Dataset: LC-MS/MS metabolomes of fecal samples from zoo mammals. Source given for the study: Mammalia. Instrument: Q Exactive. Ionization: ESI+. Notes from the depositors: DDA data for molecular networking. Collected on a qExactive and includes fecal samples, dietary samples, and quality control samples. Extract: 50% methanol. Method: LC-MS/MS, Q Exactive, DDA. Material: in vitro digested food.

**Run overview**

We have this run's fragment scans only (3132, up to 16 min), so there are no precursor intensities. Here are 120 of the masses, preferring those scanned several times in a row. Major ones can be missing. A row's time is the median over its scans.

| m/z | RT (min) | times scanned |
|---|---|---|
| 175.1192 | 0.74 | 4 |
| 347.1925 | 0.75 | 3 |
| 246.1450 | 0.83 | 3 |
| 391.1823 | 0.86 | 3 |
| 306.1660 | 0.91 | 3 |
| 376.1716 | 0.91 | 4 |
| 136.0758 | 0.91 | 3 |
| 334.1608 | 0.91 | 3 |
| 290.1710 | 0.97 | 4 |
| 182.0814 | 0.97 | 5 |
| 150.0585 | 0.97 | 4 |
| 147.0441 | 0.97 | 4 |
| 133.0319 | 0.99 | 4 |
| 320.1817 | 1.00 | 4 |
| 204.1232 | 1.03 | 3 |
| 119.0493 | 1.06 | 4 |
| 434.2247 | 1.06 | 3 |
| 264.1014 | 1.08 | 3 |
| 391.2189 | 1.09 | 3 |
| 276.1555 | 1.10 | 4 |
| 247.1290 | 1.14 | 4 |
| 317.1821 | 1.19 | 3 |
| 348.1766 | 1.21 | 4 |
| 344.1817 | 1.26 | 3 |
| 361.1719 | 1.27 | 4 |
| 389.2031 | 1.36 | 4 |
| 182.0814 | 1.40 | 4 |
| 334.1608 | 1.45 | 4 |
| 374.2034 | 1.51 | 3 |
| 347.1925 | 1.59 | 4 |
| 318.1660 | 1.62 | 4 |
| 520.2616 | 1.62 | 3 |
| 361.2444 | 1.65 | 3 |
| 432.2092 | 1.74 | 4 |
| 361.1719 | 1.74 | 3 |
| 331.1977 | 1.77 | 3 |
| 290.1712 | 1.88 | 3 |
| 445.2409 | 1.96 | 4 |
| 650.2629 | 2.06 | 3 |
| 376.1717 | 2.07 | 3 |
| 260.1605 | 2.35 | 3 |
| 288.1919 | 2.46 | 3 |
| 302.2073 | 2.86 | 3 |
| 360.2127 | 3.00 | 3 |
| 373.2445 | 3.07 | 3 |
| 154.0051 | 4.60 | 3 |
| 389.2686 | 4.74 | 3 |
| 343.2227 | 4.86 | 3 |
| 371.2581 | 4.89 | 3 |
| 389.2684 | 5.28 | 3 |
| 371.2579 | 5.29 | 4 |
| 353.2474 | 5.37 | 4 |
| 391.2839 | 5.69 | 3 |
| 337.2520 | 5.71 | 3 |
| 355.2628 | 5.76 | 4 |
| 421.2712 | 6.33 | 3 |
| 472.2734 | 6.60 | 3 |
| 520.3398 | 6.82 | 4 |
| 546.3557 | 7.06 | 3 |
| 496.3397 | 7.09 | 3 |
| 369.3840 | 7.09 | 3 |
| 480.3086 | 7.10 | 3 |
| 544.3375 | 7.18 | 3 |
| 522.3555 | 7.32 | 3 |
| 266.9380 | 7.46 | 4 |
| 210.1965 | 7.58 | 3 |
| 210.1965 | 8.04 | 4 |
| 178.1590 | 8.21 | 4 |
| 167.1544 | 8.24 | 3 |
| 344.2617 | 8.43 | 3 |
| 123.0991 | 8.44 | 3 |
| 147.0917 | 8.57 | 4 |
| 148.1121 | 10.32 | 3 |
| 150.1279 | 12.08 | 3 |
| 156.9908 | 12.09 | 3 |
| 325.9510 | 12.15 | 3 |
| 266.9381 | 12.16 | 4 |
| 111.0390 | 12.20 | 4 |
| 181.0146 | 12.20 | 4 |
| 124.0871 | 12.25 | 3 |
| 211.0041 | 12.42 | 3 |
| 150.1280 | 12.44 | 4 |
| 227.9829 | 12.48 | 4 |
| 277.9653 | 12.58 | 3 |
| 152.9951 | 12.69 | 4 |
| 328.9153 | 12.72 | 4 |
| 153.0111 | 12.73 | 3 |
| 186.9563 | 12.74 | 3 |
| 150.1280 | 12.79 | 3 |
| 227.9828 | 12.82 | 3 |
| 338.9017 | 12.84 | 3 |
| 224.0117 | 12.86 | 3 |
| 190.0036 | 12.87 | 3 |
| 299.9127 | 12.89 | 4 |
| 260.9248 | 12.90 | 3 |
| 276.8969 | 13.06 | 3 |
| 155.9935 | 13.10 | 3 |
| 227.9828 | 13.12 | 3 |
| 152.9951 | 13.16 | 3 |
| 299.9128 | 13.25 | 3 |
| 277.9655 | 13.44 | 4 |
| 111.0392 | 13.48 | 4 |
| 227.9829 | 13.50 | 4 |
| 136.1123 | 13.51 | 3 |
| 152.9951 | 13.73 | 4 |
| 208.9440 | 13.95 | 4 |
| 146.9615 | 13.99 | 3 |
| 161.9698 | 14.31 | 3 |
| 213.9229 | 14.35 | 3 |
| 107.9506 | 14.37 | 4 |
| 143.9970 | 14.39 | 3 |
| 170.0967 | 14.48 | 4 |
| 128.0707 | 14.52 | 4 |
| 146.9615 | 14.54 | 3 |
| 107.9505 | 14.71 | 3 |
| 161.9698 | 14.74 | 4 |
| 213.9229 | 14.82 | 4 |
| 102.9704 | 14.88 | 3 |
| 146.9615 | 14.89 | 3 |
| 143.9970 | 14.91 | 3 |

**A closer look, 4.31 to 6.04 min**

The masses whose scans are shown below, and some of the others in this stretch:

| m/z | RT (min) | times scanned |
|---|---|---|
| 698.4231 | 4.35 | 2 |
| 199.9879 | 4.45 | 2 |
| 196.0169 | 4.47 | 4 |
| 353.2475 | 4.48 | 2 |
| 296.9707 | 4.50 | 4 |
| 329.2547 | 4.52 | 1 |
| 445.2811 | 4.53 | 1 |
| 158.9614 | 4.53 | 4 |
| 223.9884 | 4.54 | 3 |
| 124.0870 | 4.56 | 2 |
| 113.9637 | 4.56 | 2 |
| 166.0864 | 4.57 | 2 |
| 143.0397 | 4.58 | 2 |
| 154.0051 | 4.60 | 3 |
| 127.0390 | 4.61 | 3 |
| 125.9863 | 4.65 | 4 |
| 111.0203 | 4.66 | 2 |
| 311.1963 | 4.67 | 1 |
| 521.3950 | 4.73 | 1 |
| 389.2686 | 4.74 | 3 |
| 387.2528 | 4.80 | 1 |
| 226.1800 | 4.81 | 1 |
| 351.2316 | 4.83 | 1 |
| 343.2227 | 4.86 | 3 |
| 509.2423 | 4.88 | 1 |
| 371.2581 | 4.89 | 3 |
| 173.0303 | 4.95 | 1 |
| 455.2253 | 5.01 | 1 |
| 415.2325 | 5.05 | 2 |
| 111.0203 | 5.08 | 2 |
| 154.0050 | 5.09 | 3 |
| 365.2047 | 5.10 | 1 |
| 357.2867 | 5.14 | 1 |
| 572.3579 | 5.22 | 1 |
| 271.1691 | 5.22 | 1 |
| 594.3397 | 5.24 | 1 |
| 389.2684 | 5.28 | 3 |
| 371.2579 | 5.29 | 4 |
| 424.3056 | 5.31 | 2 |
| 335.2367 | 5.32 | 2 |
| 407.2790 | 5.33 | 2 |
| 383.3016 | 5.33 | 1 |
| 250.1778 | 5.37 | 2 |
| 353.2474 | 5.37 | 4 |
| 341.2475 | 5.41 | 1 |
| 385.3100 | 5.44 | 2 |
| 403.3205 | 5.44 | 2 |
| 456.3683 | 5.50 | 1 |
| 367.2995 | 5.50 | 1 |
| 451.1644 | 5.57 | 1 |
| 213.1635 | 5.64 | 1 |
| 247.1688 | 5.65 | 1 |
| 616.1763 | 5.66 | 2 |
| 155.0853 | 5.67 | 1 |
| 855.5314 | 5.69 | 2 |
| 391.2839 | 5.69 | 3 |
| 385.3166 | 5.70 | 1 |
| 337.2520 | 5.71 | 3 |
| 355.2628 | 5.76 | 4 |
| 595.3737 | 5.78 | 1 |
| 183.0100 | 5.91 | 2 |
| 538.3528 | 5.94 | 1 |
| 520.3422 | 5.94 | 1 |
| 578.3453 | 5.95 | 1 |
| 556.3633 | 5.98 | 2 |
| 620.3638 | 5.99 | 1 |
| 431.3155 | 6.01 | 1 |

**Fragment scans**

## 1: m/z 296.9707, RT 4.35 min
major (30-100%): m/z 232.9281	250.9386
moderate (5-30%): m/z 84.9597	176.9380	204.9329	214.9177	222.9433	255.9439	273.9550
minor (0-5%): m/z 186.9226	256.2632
Likely inorganic or metal-containing ion.

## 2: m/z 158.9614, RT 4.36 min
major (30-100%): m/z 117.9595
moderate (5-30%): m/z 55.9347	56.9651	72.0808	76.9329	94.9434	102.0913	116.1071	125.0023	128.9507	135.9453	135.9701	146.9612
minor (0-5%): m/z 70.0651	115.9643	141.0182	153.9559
Likely salt cluster ion.

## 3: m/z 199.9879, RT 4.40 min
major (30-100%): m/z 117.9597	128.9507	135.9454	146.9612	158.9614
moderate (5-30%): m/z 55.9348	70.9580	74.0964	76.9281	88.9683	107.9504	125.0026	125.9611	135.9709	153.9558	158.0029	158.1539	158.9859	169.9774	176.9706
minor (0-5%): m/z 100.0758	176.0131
Likely inorganic or metal-containing ion.

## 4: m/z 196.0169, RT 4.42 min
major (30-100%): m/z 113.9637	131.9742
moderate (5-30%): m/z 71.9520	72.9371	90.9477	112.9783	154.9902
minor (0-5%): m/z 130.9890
Likely inorganic or metal-containing ion.

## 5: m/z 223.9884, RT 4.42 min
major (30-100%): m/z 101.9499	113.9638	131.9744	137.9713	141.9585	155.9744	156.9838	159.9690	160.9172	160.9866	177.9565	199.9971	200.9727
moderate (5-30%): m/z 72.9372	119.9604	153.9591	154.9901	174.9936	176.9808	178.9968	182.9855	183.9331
Likely inorganic or metal-containing ion.

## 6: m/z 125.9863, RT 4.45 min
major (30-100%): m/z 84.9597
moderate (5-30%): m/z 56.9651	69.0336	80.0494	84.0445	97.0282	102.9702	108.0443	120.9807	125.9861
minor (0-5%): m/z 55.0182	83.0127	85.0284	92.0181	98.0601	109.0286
Reads as calcium adduct ion (CaC3H4NO2+).

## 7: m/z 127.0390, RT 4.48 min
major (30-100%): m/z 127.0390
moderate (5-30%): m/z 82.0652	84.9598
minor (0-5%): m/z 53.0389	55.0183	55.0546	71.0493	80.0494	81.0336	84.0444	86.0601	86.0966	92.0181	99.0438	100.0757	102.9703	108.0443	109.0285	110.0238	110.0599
Mass differences fit H2O to 109.0285. By mass alone: 109.0285 C6H5O2+, 81.0336 C5H5O+, 71.0493 C4H7O+, 55.0546 C4H7+, 55.0183 C3H3O+. No formula scored well. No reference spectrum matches.

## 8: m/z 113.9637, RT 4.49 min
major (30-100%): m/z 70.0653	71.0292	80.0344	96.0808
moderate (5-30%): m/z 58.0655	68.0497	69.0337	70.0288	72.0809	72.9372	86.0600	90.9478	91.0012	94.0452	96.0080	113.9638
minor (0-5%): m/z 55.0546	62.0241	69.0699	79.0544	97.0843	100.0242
No formula scored well. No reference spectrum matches.

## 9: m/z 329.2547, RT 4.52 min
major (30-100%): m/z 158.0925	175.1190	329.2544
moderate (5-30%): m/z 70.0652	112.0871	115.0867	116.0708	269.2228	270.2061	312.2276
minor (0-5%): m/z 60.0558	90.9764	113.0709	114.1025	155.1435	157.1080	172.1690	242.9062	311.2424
Losses: H3N (ammonia) to 312.2276. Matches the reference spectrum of C10:0 N-Acyl Arginine. Formula C16H32N4O3, ion [M+H]+, structure CCCCCCCCCC(=O)NC(CCCN=C(N)N)C(=O)O.

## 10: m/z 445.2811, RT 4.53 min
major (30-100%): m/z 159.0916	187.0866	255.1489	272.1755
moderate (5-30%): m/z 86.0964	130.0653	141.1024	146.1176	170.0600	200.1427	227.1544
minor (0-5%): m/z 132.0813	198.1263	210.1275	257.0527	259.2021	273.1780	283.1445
Ion C24H37N4O4+, likely [M+H]+ of C24H36N4O4; structure open.

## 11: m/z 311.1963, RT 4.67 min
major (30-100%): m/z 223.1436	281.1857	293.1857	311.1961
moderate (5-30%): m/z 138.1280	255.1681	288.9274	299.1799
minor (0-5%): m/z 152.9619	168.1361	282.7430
Composition C16H27N2O4+; not identified further.

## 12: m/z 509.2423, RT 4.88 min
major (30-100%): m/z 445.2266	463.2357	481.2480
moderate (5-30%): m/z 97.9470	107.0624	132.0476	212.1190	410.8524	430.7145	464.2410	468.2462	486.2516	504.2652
Mass differences fit CO to 481.2480, CH2O2 to 463.2357, CH2O2 + H2O to 445.2266. No formula scored well. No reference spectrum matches.

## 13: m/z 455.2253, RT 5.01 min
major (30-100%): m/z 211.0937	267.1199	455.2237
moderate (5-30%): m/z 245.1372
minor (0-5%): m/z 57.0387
Fragments: 267.1199 C12H20NaO5+, 211.0937 C9H16NaO4+. Composition C21H36NaO9+; not identified further.

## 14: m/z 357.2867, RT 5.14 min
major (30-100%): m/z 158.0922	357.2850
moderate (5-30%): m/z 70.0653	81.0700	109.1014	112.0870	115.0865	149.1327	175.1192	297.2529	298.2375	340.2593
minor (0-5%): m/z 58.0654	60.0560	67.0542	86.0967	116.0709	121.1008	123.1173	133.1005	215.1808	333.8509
Formula C18H36N4O3, ion [M+H]+. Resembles Arg-C12:0 (CCCCCCCCCCCC(=O)NC(CCCNC(=N)N)C(=O)O) but not peak for peak; possibly an isomer. Chain, branch and double-bond positions are not determined.

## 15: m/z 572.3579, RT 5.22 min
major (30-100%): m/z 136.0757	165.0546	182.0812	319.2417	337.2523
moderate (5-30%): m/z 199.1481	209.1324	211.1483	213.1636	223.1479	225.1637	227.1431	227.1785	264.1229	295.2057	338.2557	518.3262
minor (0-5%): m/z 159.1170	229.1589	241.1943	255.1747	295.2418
Fragments: 337.2523 C24H33O+, 182.0812 C9H12NO3+. Tyr-CA, C33H49NO7, [M+H]+, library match (level 2). SMILES CC(CCC(=O)NC(Cc1ccc(O)cc1)C(=O)O)C1CCC2C3C(O)CC4CC(O)CCC4(C)C3CC(O)C12C Isomers are not excluded.

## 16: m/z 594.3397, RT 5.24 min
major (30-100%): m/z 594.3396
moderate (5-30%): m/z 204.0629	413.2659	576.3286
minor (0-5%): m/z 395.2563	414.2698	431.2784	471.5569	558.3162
Comes out with scan 15, and together they fit one molecule, C33H49NO7, as [M+H]+ there and [M+Na]+ here. Level 2: Tyr-CA | C33H49NO7 | [M+Na]+ | CC(CCC(=O)NC(Cc1ccc(O)cc1)C(=O)O)C1CCC2C3C(O)CC4CC(O)CCC4(C)C3CC(O)C12C

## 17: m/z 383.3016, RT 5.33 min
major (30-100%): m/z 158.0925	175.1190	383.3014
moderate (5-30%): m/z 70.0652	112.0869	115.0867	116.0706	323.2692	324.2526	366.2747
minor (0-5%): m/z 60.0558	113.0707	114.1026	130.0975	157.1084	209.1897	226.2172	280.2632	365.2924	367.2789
Ion C20H39N4O3+, likely [M+H]+ of C20H38N4O3; structure open. Likely class: Carboxylic acids and derivatives.

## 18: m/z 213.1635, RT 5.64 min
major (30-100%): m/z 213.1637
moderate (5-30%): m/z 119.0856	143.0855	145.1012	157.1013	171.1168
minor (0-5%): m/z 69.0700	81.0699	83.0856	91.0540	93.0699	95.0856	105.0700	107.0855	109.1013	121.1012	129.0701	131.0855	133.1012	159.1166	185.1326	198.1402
Composition C16H21+; not identified further.

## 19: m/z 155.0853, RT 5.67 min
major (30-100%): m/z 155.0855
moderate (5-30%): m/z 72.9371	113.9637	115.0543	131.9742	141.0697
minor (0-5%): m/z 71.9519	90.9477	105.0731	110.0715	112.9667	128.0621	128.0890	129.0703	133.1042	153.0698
Best ion formula, uncertain: C12H11+. This spectrum alone may not be enough to confirm it.

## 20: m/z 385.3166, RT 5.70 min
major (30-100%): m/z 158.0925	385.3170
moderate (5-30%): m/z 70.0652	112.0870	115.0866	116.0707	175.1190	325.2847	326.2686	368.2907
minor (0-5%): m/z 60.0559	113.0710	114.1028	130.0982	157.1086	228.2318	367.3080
Peaks explained: 368.2907 C20H38N3O3+, 326.2686 C19H36NO3+, 175.1190 C6H15N4O2+, 158.0925 C6H12N3O2+, 116.0707 C5H10NO2+, 70.0652 C4H8N+. Ion C20H41N4O3+, likely [M+H]+ of C20H40N4O3; structure open.
Ranked candidates for C20H40N4O3 [M+H]+:
0.21 C14:0 N-Acyl Arginine, CCCCCCCCCCCCCC(=O)NC(CCCN=C(N)N)C(=O)O
0.79 none of these

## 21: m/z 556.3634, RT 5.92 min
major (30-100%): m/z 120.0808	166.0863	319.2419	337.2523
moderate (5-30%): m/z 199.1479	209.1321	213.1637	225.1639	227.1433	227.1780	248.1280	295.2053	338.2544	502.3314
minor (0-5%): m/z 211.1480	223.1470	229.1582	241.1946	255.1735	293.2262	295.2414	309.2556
Marker ions: 120.0808 phenylalanine immonium. Level 2: Phe-CA | C33H49NO6 | [M+H]+ | CC(CCC(=O)NC(Cc1ccccc1)C(=O)O)C1CCC2C3C(O)CC4CC(O)CCC4(C)C3CC(O)C12C A positional isomer or stereoisomer could give the same spectrum.

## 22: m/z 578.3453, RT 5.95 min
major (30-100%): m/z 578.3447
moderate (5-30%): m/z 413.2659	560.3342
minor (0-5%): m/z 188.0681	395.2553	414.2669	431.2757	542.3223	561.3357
Appears at about the same time as scan 21, and together they fit one molecule, C33H49NO6, as [M+H]+ there and [M+Na]+ here. Putatively Phe-CA (C33H49NO6, [M+Na]+): CC(CCC(=O)NC(Cc1ccccc1)C(=O)O)C1CCC2C3C(O)CC4CC(O)CCC4(C)C3CC(O)C12C

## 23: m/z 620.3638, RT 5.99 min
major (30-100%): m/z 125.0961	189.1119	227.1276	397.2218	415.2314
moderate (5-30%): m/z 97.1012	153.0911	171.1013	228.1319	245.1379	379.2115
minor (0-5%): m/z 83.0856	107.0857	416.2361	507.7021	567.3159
Best ion formula, uncertain: C30H54NO12+.

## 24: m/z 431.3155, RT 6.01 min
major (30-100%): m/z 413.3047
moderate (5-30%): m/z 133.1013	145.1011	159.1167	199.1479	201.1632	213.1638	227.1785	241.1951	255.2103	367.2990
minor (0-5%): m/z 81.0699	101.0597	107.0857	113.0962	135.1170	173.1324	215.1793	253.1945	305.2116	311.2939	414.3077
Fragment formulas: 413.3047 C27H41O3+, 367.2990 C26H39O+. Composition C27H43O4+; not identified further.

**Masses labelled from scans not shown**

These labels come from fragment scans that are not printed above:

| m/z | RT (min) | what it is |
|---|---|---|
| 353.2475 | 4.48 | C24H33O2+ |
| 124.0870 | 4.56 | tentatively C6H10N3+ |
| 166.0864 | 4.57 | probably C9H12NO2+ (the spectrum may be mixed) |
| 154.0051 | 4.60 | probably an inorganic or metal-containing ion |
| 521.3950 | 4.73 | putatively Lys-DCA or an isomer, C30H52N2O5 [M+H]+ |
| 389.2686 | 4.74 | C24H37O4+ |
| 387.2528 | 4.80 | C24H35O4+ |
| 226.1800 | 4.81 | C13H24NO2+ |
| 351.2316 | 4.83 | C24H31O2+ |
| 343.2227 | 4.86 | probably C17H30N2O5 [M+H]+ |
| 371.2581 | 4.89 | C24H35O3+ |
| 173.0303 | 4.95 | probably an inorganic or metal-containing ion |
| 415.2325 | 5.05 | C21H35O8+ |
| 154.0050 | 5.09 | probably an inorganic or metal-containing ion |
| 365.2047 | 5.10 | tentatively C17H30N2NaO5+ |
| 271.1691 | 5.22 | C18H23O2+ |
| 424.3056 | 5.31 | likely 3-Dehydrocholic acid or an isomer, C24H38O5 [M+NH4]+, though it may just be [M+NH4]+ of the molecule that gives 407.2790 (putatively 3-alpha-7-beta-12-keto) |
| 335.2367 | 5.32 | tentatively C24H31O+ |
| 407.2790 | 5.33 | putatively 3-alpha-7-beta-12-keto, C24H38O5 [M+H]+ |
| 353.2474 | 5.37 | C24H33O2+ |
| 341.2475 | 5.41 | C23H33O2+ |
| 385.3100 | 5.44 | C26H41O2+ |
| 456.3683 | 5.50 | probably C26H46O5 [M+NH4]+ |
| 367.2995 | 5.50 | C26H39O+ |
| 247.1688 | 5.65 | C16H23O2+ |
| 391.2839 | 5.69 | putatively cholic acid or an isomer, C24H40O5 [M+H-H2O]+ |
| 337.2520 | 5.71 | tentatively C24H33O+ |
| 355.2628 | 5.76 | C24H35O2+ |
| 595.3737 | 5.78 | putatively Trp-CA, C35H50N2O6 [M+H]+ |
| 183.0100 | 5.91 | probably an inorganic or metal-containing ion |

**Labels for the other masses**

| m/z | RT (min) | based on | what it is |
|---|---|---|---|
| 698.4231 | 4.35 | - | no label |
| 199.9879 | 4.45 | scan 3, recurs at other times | probably an inorganic or metal-containing ion (perhaps background, or a peak's tail) |
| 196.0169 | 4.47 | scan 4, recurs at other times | probably an inorganic or metal-containing ion (perhaps background, or a peak's tail) |
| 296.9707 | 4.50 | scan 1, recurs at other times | probably an inorganic or metal-containing ion (perhaps background, or a peak's tail) |
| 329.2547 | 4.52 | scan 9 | putatively C10:0 N-Acyl Arginine, C16H32N4O3 [M+H]+ |
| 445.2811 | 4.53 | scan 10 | probably C24H36N4O4 [M+H]+ |
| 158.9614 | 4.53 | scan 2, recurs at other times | probably a salt cluster ion (perhaps background, or a peak's tail) |
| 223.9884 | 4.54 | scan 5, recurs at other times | probably an inorganic or metal-containing ion (perhaps background, or a peak's tail) |
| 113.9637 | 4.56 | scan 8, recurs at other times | no label (perhaps background, or a peak's tail) |
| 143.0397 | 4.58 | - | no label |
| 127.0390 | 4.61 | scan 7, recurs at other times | no label (perhaps background, or a peak's tail) |
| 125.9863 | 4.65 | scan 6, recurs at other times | probably a calcium adduct ion (perhaps background, or a peak's tail) |
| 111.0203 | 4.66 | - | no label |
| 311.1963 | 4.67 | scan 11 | C16H27N2O4+ |
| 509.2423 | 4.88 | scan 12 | no label |
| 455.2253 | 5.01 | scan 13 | C21H36NaO9+ |
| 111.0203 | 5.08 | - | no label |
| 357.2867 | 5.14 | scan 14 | tentatively Arg-C12:0 or an isomer, C18H36N4O3 [M+H]+ |
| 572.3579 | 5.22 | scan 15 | putatively Tyr-CA, C33H49NO7 [M+H]+ |
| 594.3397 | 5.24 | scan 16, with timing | probably [M+Na]+ of the molecule that gives 572.3579 (putatively Tyr-CA) |
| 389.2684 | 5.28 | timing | probably [M+H-H2O]+ of the molecule that gives 407.2790 (putatively 3-alpha-7-beta-12-keto) |
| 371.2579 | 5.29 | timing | probably [M+H-2H2O]+ of the molecule that gives 407.2790 (putatively 3-alpha-7-beta-12-keto) |
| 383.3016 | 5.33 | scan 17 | probably C20H38N4O3 [M+H]+ |
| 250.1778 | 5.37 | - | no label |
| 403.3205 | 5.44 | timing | probably [M+H-2H2O]+ of the molecule that gives 456.3683 (C26H46O5) |
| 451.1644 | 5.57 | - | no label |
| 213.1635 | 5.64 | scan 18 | C16H21+ |
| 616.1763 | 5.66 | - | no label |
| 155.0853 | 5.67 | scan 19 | tentatively C12H11+ |
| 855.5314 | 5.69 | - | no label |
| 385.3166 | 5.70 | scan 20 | probably C20H40N4O3 [M+H]+ |
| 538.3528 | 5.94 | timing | probably [M+H-H2O]+ of the molecule that gives 556.3633 (putatively Phe-CA) |
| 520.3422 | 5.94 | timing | probably [M+H-2H2O]+ of the molecule that gives 556.3633 (putatively Phe-CA) |
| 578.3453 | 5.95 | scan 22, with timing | probably [M+Na]+ of the molecule that gives 556.3633 (putatively Phe-CA) |
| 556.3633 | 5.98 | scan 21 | putatively Phe-CA, C33H49NO6 [M+H]+ |
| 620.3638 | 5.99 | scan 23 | tentatively C30H54NO12+ |
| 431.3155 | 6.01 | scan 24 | C27H43O4+ |

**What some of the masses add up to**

- At 5.22 min, 2 masses probably come from one molecule, putatively Tyr-CA (C33H49NO7): 572.3579 [M+H]+ and 594.3397 [M+Na]+.
- At 5.33 min, 3 masses probably come from one molecule, putatively 3-alpha-7-beta-12-keto (C24H38O5): 407.2790 [M+H]+, 389.2684 [M+H-H2O]+ and 371.2579 [M+H-2H2O]+.
- At 5.50 min, 2 masses probably come from one molecule, C26H46O5: 456.3683 [M+NH4]+ and 403.3205 [M+H-2H2O]+.
- At 5.98 min, 4 masses probably come from one molecule, putatively Phe-CA (C33H49NO6): 556.3633 [M+H]+, 578.3453 [M+Na]+, 538.3528 [M+H-H2O]+ and 520.3422 [M+H-2H2O]+.